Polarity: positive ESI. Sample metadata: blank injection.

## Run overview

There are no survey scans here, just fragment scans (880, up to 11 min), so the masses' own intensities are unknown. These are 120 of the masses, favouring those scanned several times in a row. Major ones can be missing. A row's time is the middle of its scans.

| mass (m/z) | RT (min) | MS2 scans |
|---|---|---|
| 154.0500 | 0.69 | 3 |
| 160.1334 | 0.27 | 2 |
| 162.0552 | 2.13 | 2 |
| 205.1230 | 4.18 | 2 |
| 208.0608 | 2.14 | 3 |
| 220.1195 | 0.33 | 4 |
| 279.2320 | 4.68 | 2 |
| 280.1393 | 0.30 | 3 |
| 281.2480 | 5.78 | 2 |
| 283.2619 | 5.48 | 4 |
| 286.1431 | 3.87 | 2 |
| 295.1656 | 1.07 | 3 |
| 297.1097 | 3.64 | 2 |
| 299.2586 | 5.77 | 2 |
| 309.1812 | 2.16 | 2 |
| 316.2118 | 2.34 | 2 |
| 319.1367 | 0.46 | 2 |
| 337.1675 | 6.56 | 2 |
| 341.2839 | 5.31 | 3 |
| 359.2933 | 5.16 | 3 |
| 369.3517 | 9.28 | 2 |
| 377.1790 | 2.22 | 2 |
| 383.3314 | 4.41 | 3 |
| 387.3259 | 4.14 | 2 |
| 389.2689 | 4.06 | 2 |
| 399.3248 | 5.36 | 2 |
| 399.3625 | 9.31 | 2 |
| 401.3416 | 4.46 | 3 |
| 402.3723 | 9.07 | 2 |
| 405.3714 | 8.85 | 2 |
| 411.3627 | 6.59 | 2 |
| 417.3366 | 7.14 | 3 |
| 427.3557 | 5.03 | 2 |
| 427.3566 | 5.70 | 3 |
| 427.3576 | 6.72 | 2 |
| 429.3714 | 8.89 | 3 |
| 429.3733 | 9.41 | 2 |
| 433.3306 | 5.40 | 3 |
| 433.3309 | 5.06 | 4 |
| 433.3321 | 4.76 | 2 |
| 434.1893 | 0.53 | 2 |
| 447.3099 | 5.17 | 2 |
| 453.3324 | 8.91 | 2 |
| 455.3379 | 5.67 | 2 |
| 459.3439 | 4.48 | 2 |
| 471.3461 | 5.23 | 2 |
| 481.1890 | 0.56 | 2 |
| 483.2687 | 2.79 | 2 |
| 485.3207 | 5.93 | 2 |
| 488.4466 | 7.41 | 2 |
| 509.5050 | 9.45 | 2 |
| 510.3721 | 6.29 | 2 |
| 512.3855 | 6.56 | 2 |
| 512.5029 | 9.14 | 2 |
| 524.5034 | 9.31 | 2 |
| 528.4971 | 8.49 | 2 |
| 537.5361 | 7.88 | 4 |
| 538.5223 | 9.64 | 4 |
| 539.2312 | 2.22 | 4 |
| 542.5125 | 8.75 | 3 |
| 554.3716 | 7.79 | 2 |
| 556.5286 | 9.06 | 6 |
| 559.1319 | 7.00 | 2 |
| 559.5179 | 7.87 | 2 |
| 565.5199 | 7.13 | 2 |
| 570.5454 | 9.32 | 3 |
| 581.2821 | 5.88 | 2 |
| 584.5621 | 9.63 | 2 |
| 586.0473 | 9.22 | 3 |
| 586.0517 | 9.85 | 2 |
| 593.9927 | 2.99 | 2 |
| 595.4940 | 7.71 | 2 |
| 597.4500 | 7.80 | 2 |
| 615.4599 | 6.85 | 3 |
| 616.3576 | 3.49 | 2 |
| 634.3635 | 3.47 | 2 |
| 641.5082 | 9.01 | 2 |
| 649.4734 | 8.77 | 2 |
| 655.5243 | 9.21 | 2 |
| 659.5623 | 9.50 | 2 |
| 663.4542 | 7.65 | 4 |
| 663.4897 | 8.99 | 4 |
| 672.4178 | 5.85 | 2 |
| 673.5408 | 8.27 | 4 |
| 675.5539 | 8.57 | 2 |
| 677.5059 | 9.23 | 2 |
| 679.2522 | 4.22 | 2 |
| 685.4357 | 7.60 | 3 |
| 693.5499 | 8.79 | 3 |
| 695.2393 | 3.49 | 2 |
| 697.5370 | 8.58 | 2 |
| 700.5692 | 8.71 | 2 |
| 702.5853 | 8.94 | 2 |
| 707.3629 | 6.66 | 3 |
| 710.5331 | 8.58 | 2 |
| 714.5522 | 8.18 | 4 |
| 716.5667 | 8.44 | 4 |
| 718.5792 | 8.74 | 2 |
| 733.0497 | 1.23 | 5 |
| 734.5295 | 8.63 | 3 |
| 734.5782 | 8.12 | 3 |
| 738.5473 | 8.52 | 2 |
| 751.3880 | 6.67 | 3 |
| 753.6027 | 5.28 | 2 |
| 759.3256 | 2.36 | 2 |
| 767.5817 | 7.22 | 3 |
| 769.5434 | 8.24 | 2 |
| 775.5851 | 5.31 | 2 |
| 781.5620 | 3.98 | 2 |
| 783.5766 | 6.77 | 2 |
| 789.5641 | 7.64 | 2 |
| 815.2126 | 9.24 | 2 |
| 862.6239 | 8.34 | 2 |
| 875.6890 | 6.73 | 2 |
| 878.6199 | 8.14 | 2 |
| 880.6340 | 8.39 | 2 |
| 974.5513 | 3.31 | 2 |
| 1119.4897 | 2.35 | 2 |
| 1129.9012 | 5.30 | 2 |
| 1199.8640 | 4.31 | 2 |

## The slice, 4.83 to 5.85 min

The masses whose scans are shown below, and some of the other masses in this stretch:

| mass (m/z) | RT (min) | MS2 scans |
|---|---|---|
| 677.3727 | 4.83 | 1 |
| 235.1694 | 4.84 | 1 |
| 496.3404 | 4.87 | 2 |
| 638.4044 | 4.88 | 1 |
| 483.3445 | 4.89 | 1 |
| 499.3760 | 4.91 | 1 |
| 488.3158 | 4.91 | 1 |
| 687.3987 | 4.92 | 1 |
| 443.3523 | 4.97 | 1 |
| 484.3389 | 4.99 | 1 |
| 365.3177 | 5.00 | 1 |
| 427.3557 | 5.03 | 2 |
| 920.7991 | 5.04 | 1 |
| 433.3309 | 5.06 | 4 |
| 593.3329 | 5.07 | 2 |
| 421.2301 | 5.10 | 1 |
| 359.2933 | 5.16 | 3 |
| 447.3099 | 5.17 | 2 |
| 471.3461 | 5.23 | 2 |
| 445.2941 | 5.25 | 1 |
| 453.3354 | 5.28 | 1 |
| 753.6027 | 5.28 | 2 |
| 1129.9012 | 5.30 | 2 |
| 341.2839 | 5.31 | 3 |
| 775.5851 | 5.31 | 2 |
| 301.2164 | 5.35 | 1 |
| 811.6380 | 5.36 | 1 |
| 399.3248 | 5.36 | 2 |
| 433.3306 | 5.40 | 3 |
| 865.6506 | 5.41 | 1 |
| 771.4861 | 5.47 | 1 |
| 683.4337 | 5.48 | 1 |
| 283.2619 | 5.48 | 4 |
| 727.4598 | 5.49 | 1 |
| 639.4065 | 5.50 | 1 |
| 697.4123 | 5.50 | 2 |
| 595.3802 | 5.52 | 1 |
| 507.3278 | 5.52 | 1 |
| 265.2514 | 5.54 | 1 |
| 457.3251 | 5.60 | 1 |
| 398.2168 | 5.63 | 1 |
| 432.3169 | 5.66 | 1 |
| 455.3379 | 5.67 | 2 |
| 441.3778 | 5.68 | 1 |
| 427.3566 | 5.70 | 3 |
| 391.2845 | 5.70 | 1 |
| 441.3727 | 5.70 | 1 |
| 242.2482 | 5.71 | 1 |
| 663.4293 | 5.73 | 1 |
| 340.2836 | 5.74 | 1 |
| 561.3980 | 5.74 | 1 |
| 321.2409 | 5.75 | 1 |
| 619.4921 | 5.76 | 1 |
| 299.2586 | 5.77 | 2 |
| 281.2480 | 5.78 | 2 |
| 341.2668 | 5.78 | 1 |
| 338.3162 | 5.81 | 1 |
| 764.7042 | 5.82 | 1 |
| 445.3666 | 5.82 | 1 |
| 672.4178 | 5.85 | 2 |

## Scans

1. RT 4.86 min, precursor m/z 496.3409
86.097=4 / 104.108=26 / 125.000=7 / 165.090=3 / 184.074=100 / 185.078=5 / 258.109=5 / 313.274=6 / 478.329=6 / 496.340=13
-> Lipid: LPC 16:0 (C24H50NO7P, [M+H]+).
Peak formulas, by exact mass:
- m/z 496.340 C24H51NO7P+ precursor
- m/z 478.329 C24H49NO6P+ loss of H2O
- m/z 313.274 C19H37O3+
- m/z 258.109 C8H21NO6P+
- m/z 184.074 C5H15NO4P+
- m/z 125.000 C2H6O4P+
- m/z 104.108 C5H14NO+

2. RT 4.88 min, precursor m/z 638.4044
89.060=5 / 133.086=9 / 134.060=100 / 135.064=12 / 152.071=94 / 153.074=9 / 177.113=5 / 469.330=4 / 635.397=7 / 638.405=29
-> C38H56NO7+; most likely C38H55NO7 as [M+H]+. No structure assigned. Likely class: Prenol lipids.
Ranked candidates for C38H55NO7 [M+H]+:
- CNc1ccccc1C(=O)OC1CC2(C)C(O)CC3(C)C(C(=O)CC4C5(C)CCC(O)C(C)(CO)C5CCC43C)C2CC1(C)C=O (44%)
- CNc1ccccc1C(=O)OC1CC2(C)C(O)CC3(C)C4(C)CCC5C(C)(CO)C(O)CCC5(C)C4CC4OC43C2CC1(C)C=O (18%)
- something else (38%)
Peak formulas, by exact mass:
- m/z 469.330 C30H45O4+
- m/z 152.071 C8H10NO2+
- m/z 134.060 C8H8NO+

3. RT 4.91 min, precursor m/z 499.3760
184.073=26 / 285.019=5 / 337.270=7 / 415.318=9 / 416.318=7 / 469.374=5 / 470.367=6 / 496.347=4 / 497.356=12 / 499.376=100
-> Not annotated.

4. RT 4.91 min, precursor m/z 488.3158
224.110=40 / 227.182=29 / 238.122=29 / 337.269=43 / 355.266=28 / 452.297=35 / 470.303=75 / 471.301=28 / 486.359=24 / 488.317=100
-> Neutral losses: H2O to 470.303, 2 H2O to 452.297.

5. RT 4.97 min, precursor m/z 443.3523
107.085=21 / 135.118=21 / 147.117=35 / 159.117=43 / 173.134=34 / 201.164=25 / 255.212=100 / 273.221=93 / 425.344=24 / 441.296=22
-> Composition C29H47O3+; not identified further. Likely class: Steroids and steroid derivatives.
Ranked candidates for C29H46O3 [M+H]+:
- C=C(C)CCC1OC2CC3C4CCC5CC(OC(C)=O)CCC5(C)C4CCC3(C)C2C1C (7%)
- C=CCCCCCCCC(=O)OC1CCC2(C)C(CCC3C4CCC(=O)C4(C)CCC32)C1 (in silico) (7%)
- CC(CC(=O)OC1CCC2C3CCC4CC(=O)CCC4(C)C3CCC12C)C1CCCCC1 (4%)
- CC(C)C1CC(=O)OC(C(C)C2=CCC3C4CCC5CC(O)CCC5(C)C4CCC23C)C1 (3%)
- something else (79%)
Peak formulas, by exact mass:
- m/z 425.344 C29H45O2+ loss of H2O
- m/z 273.221 C19H29O+
- m/z 255.212 C19H27+
- m/z 201.164 C15H21+
- m/z 173.134 C13H17+
- m/z 159.117 C12H15+
- m/z 147.117 C11H15+
- m/z 107.085 C8H11+

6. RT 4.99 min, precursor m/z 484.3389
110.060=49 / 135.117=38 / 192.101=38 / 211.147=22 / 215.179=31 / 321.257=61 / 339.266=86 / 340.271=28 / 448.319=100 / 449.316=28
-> C30H46NO4+; most likely C30H45NO4 as [M+H]+. No structure assigned. Likely class: Steroids and steroid derivatives.
Ranked candidates for C30H45NO4 [M+H]+:
- CC(CCC(=O)Nc1ccccc1O)C1CCC2C3CCC4CC(O)CCC4(C)C3CC(O)C12C (in silico) (13%)
- something else (87%)
Peak formulas, by exact mass:
- m/z 448.319 C30H42NO2+ loss of 2 H2O
- m/z 339.266 C24H35O+
- m/z 321.257 C24H33+
- m/z 215.179 C16H23+
- m/z 211.147 C16H19+
- m/z 192.101 C11H14NO2+
- m/z 135.117 C10H15+
- m/z 110.060 C6H8NO+

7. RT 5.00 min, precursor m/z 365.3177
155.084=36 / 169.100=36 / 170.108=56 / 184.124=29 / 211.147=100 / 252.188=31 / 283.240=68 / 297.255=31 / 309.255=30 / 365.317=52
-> Best ion formula, uncertain: C27H41+.
Ranked candidates:
- Cc1cc2c(c3c1C(C(C)CCCC(C)C)CC3)CCC1CC(O)CCC21C as [M+H-H2O]+ (9%)
- Cc1c2c(cc3c1CCC1(C)C3CCC1C(C)CCCC(C)C)C=CCC2 as [M+H]+ (5%)
- something else (86%)
Peak formulas, by exact mass:
- m/z 365.317 C27H41+ precursor
- m/z 297.255 C22H33+ loss of C5H8
- m/z 283.240 C21H31+ loss of C6H10
- m/z 211.147 C16H19+
- m/z 155.084 C12H11+

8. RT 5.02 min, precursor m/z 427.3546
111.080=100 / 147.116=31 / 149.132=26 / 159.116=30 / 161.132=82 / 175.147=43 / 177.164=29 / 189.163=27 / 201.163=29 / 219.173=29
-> Composition C29H47O2+; not identified further.
Peak formulas, by exact mass:
- m/z 219.173 C15H23O+
- m/z 201.163 C15H21+
- m/z 189.163 C14H21+
- m/z 177.164 C13H21+
- m/z 175.147 C13H19+
- m/z 161.132 C12H17+
- m/z 159.116 C12H15+
- m/z 149.132 C11H17+
- m/z 147.116 C11H15+
- m/z 111.080 C7H11O+

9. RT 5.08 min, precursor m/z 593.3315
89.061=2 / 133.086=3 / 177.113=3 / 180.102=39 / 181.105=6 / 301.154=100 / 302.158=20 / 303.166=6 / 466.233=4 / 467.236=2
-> C33H45N4O6+; most likely C33H44N4O6 as [M+H]+. No structure assigned. Likely class: Tetrapyrroles and derivatives.
Ranked candidates for C33H44N4O6 [M+H]+:
- Urobilinogen, CCC1=C(C)C(Cc2[nH]c(Cc3[nH]c(CC4NC(=O)C(C)=C4CC)c(C)c3CCC(=O)O)c(CCC(=O)O)c2C)NC1=O (45%)
- something else (55%)
Peak formulas, by exact mass:
- m/z 303.166 C12H23N4O5+
- m/z 301.154 C17H21N2O3+
- m/z 180.102 C10H14NO2+

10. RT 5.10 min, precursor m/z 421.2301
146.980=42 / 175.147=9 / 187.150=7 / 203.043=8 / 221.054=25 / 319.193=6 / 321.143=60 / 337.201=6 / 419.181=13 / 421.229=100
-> Tentatively Tri(butoxyethyl)phosphate, CCCCOCCOP(=O)(OCCOCCCC)OCCOCCCC (C18H39O7P, [M+Na]+). Likely class: Organic phosphoric acids and derivatives.
Ranked candidates for C18H39O7P [M+Na]+:
- Tri(butoxyethyl)phosphate, CCCCOCCOP(=O)(OCCOCCCC)OCCOCCCC (62%)
- something else (38%)
Peak formulas, by exact mass:
- m/z 421.229 C18H39NaO7P+ precursor
- m/z 321.143 C12H27NaO6P+
- m/z 221.054 C6H15NaO5P+
- m/z 203.043 C6H13NaO4P+
- m/z 175.147 C13H19+

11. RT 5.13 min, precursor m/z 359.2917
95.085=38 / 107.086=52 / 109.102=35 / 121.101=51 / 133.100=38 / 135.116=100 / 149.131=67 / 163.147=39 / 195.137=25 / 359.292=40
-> [M+H-H2O]+, C24H40O3, CC12CCC(O)CC1CCC1C2CCC2(C)C(C(C)CCC(=O)O)CCC12, Lithocholic acid [level 2]. (Lipids and lipid-like molecules / Steroids and steroid derivatives).
Peak formulas, by exact mass:
- m/z 359.292 C24H39O2+ precursor
- m/z 195.137 C12H19O2+
- m/z 163.147 C12H19+
- m/z 149.131 C11H17+
- m/z 135.116 C10H15+
- m/z 133.100 C10H13+
- m/z 121.101 C9H13+
- m/z 109.102 C8H13+
- m/z 107.086 C8H11+
- m/z 95.085 C7H11+

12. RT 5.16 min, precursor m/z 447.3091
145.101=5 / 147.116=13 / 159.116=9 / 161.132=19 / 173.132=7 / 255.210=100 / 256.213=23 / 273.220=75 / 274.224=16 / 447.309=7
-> C27H43O5+; most likely C27H42O5 as [M+H]+. No structure assigned. Likely class: Steroids and steroid derivatives.
Peak formulas, by exact mass:
- m/z 447.309 C27H43O5+ precursor
- m/z 273.220 C19H29O+
- m/z 255.210 C19H27+
- m/z 173.132 C13H17+
- m/z 161.132 C12H17+
- m/z 159.116 C12H15+
- m/z 147.116 C11H15+
- m/z 145.101 C11H13+

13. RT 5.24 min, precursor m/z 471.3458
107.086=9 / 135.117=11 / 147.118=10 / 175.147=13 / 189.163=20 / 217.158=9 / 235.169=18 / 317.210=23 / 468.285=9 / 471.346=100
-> Level 3: C30H46O4 | [M+H]+ | enoxolone or isomer | CC1(C(=O)O)CCC2(C)CCC3(C)C(=CC(=O)C4C5(C)CCC(O)C(C)(C)C5CCC43C)C2C1 The spectrum does not separate it from CC1(C(=O)O)CCC2(C)CCC3(C)C(=C2C1)CC(=O)C1C2(C)CCC(O)C(C)(C)C2CCC13C. Compound class: Lipids and lipid-like molecules > Prenol lipids.
Peak formulas, by exact mass:
- m/z 471.346 C30H47O4+ precursor
- m/z 317.210 C20H29O3+
- m/z 235.169 C15H23O2+
- m/z 217.158 C15H21O+
- m/z 189.163 C14H21+
- m/z 175.147 C13H19+
- m/z 147.118 C11H15+
- m/z 135.117 C10H15+
- m/z 107.086 C8H11+

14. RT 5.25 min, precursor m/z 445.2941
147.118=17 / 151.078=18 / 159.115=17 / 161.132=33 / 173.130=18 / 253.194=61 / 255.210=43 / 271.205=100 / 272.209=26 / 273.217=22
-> C27H41O5+; most likely C27H40O5 as [M+H]+. No structure assigned. Likely class: Steroids and steroid derivatives.
Peak formulas, by exact mass:
- m/z 271.205 C19H27O+
- m/z 255.210 C19H27+
- m/z 253.194 C19H25+
- m/z 161.132 C12H17+
- m/z 147.118 C11H15+

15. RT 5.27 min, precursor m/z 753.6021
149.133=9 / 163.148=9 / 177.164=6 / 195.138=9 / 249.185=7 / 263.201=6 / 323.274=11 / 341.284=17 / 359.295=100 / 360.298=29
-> Composition C48H81O6+; not identified further. Likely class: Steroids and steroid derivatives.
Peak formulas, by exact mass:
- m/z 359.295 C24H39O2+
- m/z 341.284 C24H37O+
- m/z 323.274 C24H35+
- m/z 263.201 C17H27O2+
- m/z 249.185 C16H25O2+
- m/z 195.138 C12H19O2+
- m/z 177.164 C13H21+
- m/z 163.148 C12H19+
- m/z 149.133 C11H17+

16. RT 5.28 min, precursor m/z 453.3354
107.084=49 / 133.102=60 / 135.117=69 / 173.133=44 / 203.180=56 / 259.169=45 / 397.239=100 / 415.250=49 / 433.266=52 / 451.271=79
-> Appears at about the same time as scan 13, and the two masses fit one molecule, C30H46O4, as [M+H]+ there and [M+H-H2O]+ here. That would make the ion C30H45O3+.

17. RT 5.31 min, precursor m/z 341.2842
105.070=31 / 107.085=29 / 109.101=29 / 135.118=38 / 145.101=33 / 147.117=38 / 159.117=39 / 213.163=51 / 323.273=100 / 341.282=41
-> Composition C24H37O+; not identified further. Likely class: Steroids and steroid derivatives.
Peak formulas, by exact mass:
- m/z 341.282 C24H37O+ precursor
- m/z 323.273 C24H35+ loss of H2O
- m/z 213.163 C16H21+
- m/z 159.117 C12H15+
- m/z 147.117 C11H15+
- m/z 145.101 C11H13+
- m/z 135.118 C10H15+
- m/z 109.101 C8H13+
- m/z 107.085 C8H11+
- m/z 105.070 C8H9+

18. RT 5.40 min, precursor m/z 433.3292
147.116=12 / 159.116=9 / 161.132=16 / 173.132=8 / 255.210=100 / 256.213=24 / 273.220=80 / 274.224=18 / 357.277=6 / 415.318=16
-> [M+H]+ of C27H44O4; a weak lead is Barbourgenin, CC1C2C(CC3C4CCC5CC(O)CCC5(C)C4CCC32C)OC12CCC(CO)CO2 or something close to it.
Peak formulas, by exact mass:
- m/z 415.318 C27H43O3+ loss of H2O
- m/z 357.277 C24H37O2+ loss of C3H8O2
- m/z 273.220 C19H29O+
- m/z 255.210 C19H27+
- m/z 173.132 C13H17+
- m/z 161.132 C12H17+
- m/z 159.116 C12H15+
- m/z 147.116 C11H15+

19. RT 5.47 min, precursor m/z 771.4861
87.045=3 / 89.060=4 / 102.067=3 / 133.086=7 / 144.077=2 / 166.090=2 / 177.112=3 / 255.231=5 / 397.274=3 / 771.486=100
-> Fragments with one fitting formula: 89.060 C4H9O2+, 87.045 C4H7O2+.

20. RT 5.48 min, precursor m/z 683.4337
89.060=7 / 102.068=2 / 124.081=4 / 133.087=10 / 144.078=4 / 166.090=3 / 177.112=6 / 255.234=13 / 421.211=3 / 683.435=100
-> Best ion formula, uncertain: C35H64NaO11+.
Ranked candidates for C35H64O11 [M+Na]+:
- CCCCCCCCCc1ccccc1OCCOCCOCCOCCOCCOCCOCCOCCOCCOCCO (11%)
- CCCCCCCCCc1ccc(OCCOCCOCCOCCOCCOCCOCCOCCOCCOCCO)cc1 (9%)
- CCCCCCCCCc1cccc(OCCCOCCOCCOCCOCCOCCOCCOCCOCCOCO)c1 (4%)
- something else (76%)
Peak formulas, by exact mass:
- m/z 683.435 C35H64NaO11+ precursor
- m/z 255.234 C16H31O2+
- m/z 177.112 C8H17O4+
- m/z 133.087 C6H13O3+
- m/z 89.060 C4H9O2+

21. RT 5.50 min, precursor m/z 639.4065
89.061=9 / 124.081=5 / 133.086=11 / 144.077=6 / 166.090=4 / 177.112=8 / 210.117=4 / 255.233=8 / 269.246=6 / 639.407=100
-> Tentatively Nonoxynol-9, CCCCCCCCCc1ccc(OCCOCCOCCOCCOCCOCCOCCOCCOCCO)cc1 (C33H60O10, [M+Na]+).
Peak formulas, by exact mass:
- m/z 639.407 C33H60NaO10+ precursor
- m/z 269.246 C17H33O2+
- m/z 255.233 C16H31O2+
- m/z 177.112 C8H17O4+
- m/z 133.086 C6H13O3+
- m/z 89.061 C4H9O2+

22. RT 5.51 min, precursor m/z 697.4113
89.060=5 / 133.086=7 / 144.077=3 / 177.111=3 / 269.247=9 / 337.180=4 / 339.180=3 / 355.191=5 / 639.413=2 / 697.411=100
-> Fragments with one fitting formula: 89.060 C4H9O2+.

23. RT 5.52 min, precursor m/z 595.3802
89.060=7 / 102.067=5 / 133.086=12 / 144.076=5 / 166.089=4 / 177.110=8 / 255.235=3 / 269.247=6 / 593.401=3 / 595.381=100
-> Fragments with one fitting formula: 89.060 C4H9O2+.

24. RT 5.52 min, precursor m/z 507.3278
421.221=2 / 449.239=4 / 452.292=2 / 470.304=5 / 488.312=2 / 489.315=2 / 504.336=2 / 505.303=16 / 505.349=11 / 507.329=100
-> Neutral losses: H2O to 489.315.

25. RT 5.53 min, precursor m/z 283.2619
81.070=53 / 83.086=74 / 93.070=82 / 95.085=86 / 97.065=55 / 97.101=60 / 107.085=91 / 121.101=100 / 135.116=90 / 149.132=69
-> Composition C18H35O2+; not identified further. Likely class: Fatty Acyls.
Peak formulas, by exact mass:
- m/z 149.132 C11H17+
- m/z 135.116 C10H15+
- m/z 121.101 C9H13+
- m/z 107.085 C8H11+
- m/z 97.101 C7H13+
- m/z 97.065 C6H9O+
- m/z 95.085 C7H11+
- m/z 93.070 C7H9+
- m/z 83.086 C6H11+
- m/z 81.070 C6H9+

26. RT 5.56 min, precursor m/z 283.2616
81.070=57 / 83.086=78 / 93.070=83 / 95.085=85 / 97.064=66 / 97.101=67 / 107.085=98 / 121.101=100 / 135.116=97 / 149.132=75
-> Composition C18H35O2+; not identified further. Likely class: Fatty Acyls.
Peak formulas, by exact mass:
- m/z 149.132 C11H17+
- m/z 135.116 C10H15+
- m/z 121.101 C9H13+
- m/z 107.085 C8H11+
- m/z 97.101 C7H13+
- m/z 97.064 C6H9O+
- m/z 95.085 C7H11+
- m/z 93.070 C7H9+
- m/z 83.086 C6H11+
- m/z 81.070 C6H9+

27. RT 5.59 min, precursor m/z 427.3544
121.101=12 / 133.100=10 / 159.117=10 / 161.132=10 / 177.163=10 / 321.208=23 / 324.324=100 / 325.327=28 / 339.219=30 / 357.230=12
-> Composition C29H47O2+; not identified further. This scan alone may not settle the call. Much of the strong signal is not assigned to this ion.

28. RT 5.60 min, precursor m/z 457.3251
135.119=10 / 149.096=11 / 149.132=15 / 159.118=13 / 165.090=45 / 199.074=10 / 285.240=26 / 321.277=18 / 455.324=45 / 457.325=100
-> No confident match or formula.

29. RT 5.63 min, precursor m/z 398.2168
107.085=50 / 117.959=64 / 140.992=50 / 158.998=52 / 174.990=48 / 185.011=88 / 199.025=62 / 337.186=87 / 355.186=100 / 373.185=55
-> Best ion formula, uncertain: C20H32NO7+. Much of the strong signal is not assigned to this ion.

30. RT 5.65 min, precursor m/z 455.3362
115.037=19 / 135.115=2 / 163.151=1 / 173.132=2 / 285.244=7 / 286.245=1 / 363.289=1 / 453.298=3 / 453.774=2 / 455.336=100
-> Composition C24H48NaO6+; not identified further. This scan alone may not settle the call.
Peak formulas, by exact mass:
- m/z 455.336 C24H48NaO6+ precursor
- m/z 285.244 C17H33O3+
- m/z 173.132 C13H17+
- m/z 115.037 C3H8NaO3+

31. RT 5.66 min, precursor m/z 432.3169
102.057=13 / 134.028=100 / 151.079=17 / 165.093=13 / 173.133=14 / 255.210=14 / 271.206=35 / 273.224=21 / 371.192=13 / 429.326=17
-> Fragments with one fitting formula: 173.133 C13H17+.

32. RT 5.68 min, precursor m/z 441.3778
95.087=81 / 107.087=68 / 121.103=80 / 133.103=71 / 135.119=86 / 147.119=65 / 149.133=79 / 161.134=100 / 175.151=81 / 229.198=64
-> Best ion formula, uncertain: C24H49N4O3+. This scan alone may not settle the call. Much of the strong signal is not assigned to this ion.

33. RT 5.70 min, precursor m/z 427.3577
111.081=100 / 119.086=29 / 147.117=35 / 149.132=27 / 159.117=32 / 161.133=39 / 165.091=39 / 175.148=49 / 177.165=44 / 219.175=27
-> C29H47O2+; most likely C29H46O2 as [M+H]+. No structure assigned.
Peak formulas, by exact mass:
- m/z 219.175 C15H23O+
- m/z 177.165 C13H21+
- m/z 175.148 C13H19+
- m/z 165.091 C10H13O2+
- m/z 161.133 C12H17+
- m/z 159.117 C12H15+
- m/z 149.132 C11H17+
- m/z 147.117 C11H15+
- m/z 119.086 C9H11+
- m/z 111.081 C7H11O+

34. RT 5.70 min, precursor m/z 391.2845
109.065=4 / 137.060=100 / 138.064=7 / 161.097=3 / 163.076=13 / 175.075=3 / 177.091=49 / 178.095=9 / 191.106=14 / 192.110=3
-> C24H39O4+; most likely C24H38O4 as [M+H]+. No structure assigned.
Ranked candidates for C24H38O4 [M+H]+:
- Cc1cc(O)cc2c1OC(C)(CCCC(C)CCCC(C)CCC(=O)O)CC2 (in silico) (10%)
- something else (90%)
Peak formulas, by exact mass:
- m/z 191.106 C12H15O2+
- m/z 177.091 C11H13O2+
- m/z 163.076 C10H11O2+
- m/z 137.060 C8H9O2+
- m/z 109.065 C7H9O+

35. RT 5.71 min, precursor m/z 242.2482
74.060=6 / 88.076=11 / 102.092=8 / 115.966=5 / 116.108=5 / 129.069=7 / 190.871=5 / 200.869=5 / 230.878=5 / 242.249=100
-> Best ion formula, uncertain: C15H32NO+.

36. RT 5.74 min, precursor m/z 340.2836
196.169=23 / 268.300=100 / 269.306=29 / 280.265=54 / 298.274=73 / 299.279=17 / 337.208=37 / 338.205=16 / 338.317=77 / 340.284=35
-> Best ion formula, uncertain: C20H38NO3+.
Ranked candidates for C20H37NO3 [M+H]+:
- 2-[[(Z)-octadec-9-enyl]amino]-2-oxoacetic acid, CCCCCCCCC=CCCCCCCCCNC(=O)C(=O)O (27%)
- 2-acetamidooctadec-9-enoic acid, CCCCCCCCC=CCCCCCCC(NC(C)=O)C(=O)O (7%)
- [(Z,2S,3R)-2-acetamidohexadec-9-en-3-yl] acetate, CCCCCCC=CCCCCCC(OC(C)=O)C(C)NC(C)=O (4%)
- something else (62%)
Peak formulas, by exact mass:
- m/z 340.284 C20H38NO3+ precursor
- m/z 298.274 C18H36NO2+ loss of C2H2O
- m/z 280.265 C18H34NO+ loss of C2H4O2
- m/z 268.300 C18H38N+ loss of C2O3
- m/z 196.169 C12H22NO+

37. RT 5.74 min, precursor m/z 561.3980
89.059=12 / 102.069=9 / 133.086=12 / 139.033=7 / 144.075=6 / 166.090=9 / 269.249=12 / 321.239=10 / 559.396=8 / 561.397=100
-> Fragments with one fitting formula: 144.075 C5H10N3O2+, 89.059 C4H9O2+.

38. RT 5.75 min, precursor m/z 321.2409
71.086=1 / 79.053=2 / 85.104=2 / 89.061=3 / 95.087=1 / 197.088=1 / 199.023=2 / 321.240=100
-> Composition C18H34NaO3+; not identified further. Another ion of the same compound would help confirm this.

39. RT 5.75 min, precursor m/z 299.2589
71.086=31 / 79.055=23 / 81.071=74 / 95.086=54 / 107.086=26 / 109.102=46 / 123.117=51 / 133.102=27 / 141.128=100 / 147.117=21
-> Tentatively 10-Oxooctadecanoic acid, CCCCCCCCC(=O)CCCCCCCCC(=O)O (C18H34O3, [M+H]+). Likely class: Fatty Acyls.
Ranked candidates for C18H34O3 [M+H]+:
- 10-Oxooctadecanoic acid, CCCCCCCCC(=O)CCCCCCCCC(=O)O (65%)
- something else (35%)
Peak formulas, by exact mass:
- m/z 147.117 C11H15+
- m/z 141.128 C9H17O+
- m/z 133.102 C10H13+
- m/z 123.117 C9H15+
- m/z 109.102 C8H13+
- m/z 107.086 C8H11+
- m/z 95.086 C7H11+
- m/z 81.071 C6H9+
- m/z 79.055 C6H7+
- m/z 71.086 C5H11+

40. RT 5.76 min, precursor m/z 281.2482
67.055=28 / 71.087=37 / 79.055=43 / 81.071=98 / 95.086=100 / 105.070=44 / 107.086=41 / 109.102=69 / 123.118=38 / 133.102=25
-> Elutes with scan 39, and the two masses fit one molecule, C18H34O3, as [M+H]+ there and [M+H-H2O]+ here. So this ion is probably C18H33O2+.
Peak formulas, by exact mass:
- m/z 133.102 C10H13+
- m/z 123.118 C9H15+
- m/z 109.102 C8H13+
- m/z 107.086 C8H11+
- m/z 105.070 C8H9+
- m/z 95.086 C7H11+
- m/z 81.071 C6H9+
- m/z 79.055 C6H7+
- m/z 71.087 C5H11+
- m/z 67.055 C5H7+

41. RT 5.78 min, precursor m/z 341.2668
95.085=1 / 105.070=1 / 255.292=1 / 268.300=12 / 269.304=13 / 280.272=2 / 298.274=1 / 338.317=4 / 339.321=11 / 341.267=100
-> Fragments with one fitting formula: 105.070 C8H9+, 95.085 C7H11+.

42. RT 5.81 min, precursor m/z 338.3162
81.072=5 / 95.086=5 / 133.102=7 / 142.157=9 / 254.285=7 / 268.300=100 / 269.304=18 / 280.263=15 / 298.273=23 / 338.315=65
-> Ranked ion formulas (unconfirmed): C20H40N3O+ 0.26. Fragments with one fitting formula: 133.102 C10H13+.

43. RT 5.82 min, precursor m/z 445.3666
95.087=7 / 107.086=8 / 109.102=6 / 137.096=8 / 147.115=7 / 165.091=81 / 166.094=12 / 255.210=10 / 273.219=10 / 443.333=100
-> C29H49O3+; most likely C29H48O3 as [M+H]+. No structure assigned.

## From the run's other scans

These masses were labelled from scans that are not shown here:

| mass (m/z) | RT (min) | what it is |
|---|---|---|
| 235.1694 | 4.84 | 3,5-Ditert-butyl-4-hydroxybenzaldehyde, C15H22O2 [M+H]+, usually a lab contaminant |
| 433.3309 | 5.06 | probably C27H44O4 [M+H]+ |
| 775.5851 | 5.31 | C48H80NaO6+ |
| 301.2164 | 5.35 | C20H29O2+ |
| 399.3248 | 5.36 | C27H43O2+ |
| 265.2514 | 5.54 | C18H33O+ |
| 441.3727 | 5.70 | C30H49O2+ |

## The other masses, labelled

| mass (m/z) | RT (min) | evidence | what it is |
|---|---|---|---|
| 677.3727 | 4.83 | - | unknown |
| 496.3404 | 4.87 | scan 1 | LPC 16:0, C24H50NO7P [M+H]+ |
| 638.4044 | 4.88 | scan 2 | probably C38H55NO7 [M+H]+ |
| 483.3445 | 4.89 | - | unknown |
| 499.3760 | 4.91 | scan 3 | unknown |
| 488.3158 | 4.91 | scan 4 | unknown |
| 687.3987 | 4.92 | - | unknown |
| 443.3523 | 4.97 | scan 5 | C29H47O3+ |
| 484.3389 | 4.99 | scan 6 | probably C30H45NO4 [M+H]+ |
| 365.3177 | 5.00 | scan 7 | tentatively C27H41+ |
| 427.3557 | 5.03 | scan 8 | C29H47O2+ |
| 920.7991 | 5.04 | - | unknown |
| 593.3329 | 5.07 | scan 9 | probably C33H44N4O6 [M+H]+ |
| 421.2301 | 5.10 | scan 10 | tentatively Tri(butoxyethyl)phosphate, C18H39O7P [M+Na]+, usually a lab contaminant |
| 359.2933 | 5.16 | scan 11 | putatively Lithocholic acid, C24H40O3 [M+H-H2O]+ |
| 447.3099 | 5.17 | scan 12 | probably C27H42O5 [M+H]+ |
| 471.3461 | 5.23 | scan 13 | tentatively enoxolone or an isomer, C30H46O4 [M+H]+ |
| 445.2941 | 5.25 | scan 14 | probably C27H40O5 [M+H]+ |
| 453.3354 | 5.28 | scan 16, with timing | probably [M+H-H2O]+ of the molecule that gives 471.3461 (tentatively enoxolone or an isomer) |
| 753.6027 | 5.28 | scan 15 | C48H81O6+ |
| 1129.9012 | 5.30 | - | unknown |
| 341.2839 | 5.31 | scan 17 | C24H37O+ |
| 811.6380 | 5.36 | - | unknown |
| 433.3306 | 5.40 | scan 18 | tentatively Barbourgenin or an isomer, C27H44O4 [M+H]+ |
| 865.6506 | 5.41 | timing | probably [2M+H]+ of the molecule that gives 433.3306 (tentatively Barbourgenin or an isomer) |
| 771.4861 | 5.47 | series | probably a PEG-type polymer or detergent, in a series with steps of C2H4O |
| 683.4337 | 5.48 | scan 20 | tentatively C35H64NaO11+, in a PEG-type series, so probably a contaminant |
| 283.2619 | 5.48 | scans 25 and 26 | C18H35O2+ |
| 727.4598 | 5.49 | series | probably a PEG-type polymer or detergent, in a series with steps of C2H4O |
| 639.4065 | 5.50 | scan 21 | tentatively Nonoxynol-9, C33H60O10 [M+Na]+, usually a lab contaminant |
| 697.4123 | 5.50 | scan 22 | unknown |
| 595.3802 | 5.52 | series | probably a PEG-type polymer or detergent, in a series with steps of C2H4O |
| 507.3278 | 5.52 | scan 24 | unknown |
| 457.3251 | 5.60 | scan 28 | unknown |
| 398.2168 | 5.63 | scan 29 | tentatively C20H32NO7+ (the spectrum may be mixed) |
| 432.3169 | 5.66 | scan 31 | unknown |
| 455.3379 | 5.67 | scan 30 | probably C24H48NaO6+ |
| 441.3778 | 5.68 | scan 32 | tentatively C24H49N4O3+ (the spectrum may be mixed) |
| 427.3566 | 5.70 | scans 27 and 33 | probably C29H46O2 [M+H]+ |
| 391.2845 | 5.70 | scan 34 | probably C24H38O4 [M+H]+ |
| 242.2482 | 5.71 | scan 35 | tentatively C15H32NO+ |
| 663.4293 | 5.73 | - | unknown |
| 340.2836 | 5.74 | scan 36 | tentatively C20H38NO3+ |
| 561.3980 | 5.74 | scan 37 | unknown |
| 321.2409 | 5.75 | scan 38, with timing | probably [M+Na]+ of the molecule that gives 299.2586 (tentatively 10-Oxooctadecanoic acid) |
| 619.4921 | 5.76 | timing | probably [2M+Na]+ of the molecule that gives 299.2586 (tentatively 10-Oxooctadecanoic acid) |
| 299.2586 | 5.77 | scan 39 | tentatively 10-Oxooctadecanoic acid, C18H34O3 [M+H]+ |
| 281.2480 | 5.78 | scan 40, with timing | probably [M+H-H2O]+ of the molecule that gives 299.2586 (tentatively 10-Oxooctadecanoic acid) |
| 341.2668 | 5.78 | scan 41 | unknown |
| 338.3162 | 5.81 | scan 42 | unknown |
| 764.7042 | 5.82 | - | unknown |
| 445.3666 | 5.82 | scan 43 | probably C29H48O3 [M+H]+ |
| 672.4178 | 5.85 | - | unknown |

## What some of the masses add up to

- At 5.23 min, 2 masses probably come from one molecule, tentatively enoxolone or an isomer (C30H46O4): 471.3461 [M+H]+ and 453.3354 [M+H-H2O]+.
- At 5.40 min, 2 masses probably come from one molecule, tentatively Barbourgenin or an isomer (C27H44O4): 433.3306 [M+H]+ and 865.6506 [2M+H]+.
- At 5.77 min, 4 masses probably come from one molecule, tentatively 10-Oxooctadecanoic acid (C18H34O3): 299.2586 [M+H]+, 321.2409 [M+Na]+, 281.2480 [M+H-H2O]+ and 619.4921 [2M+Na]+.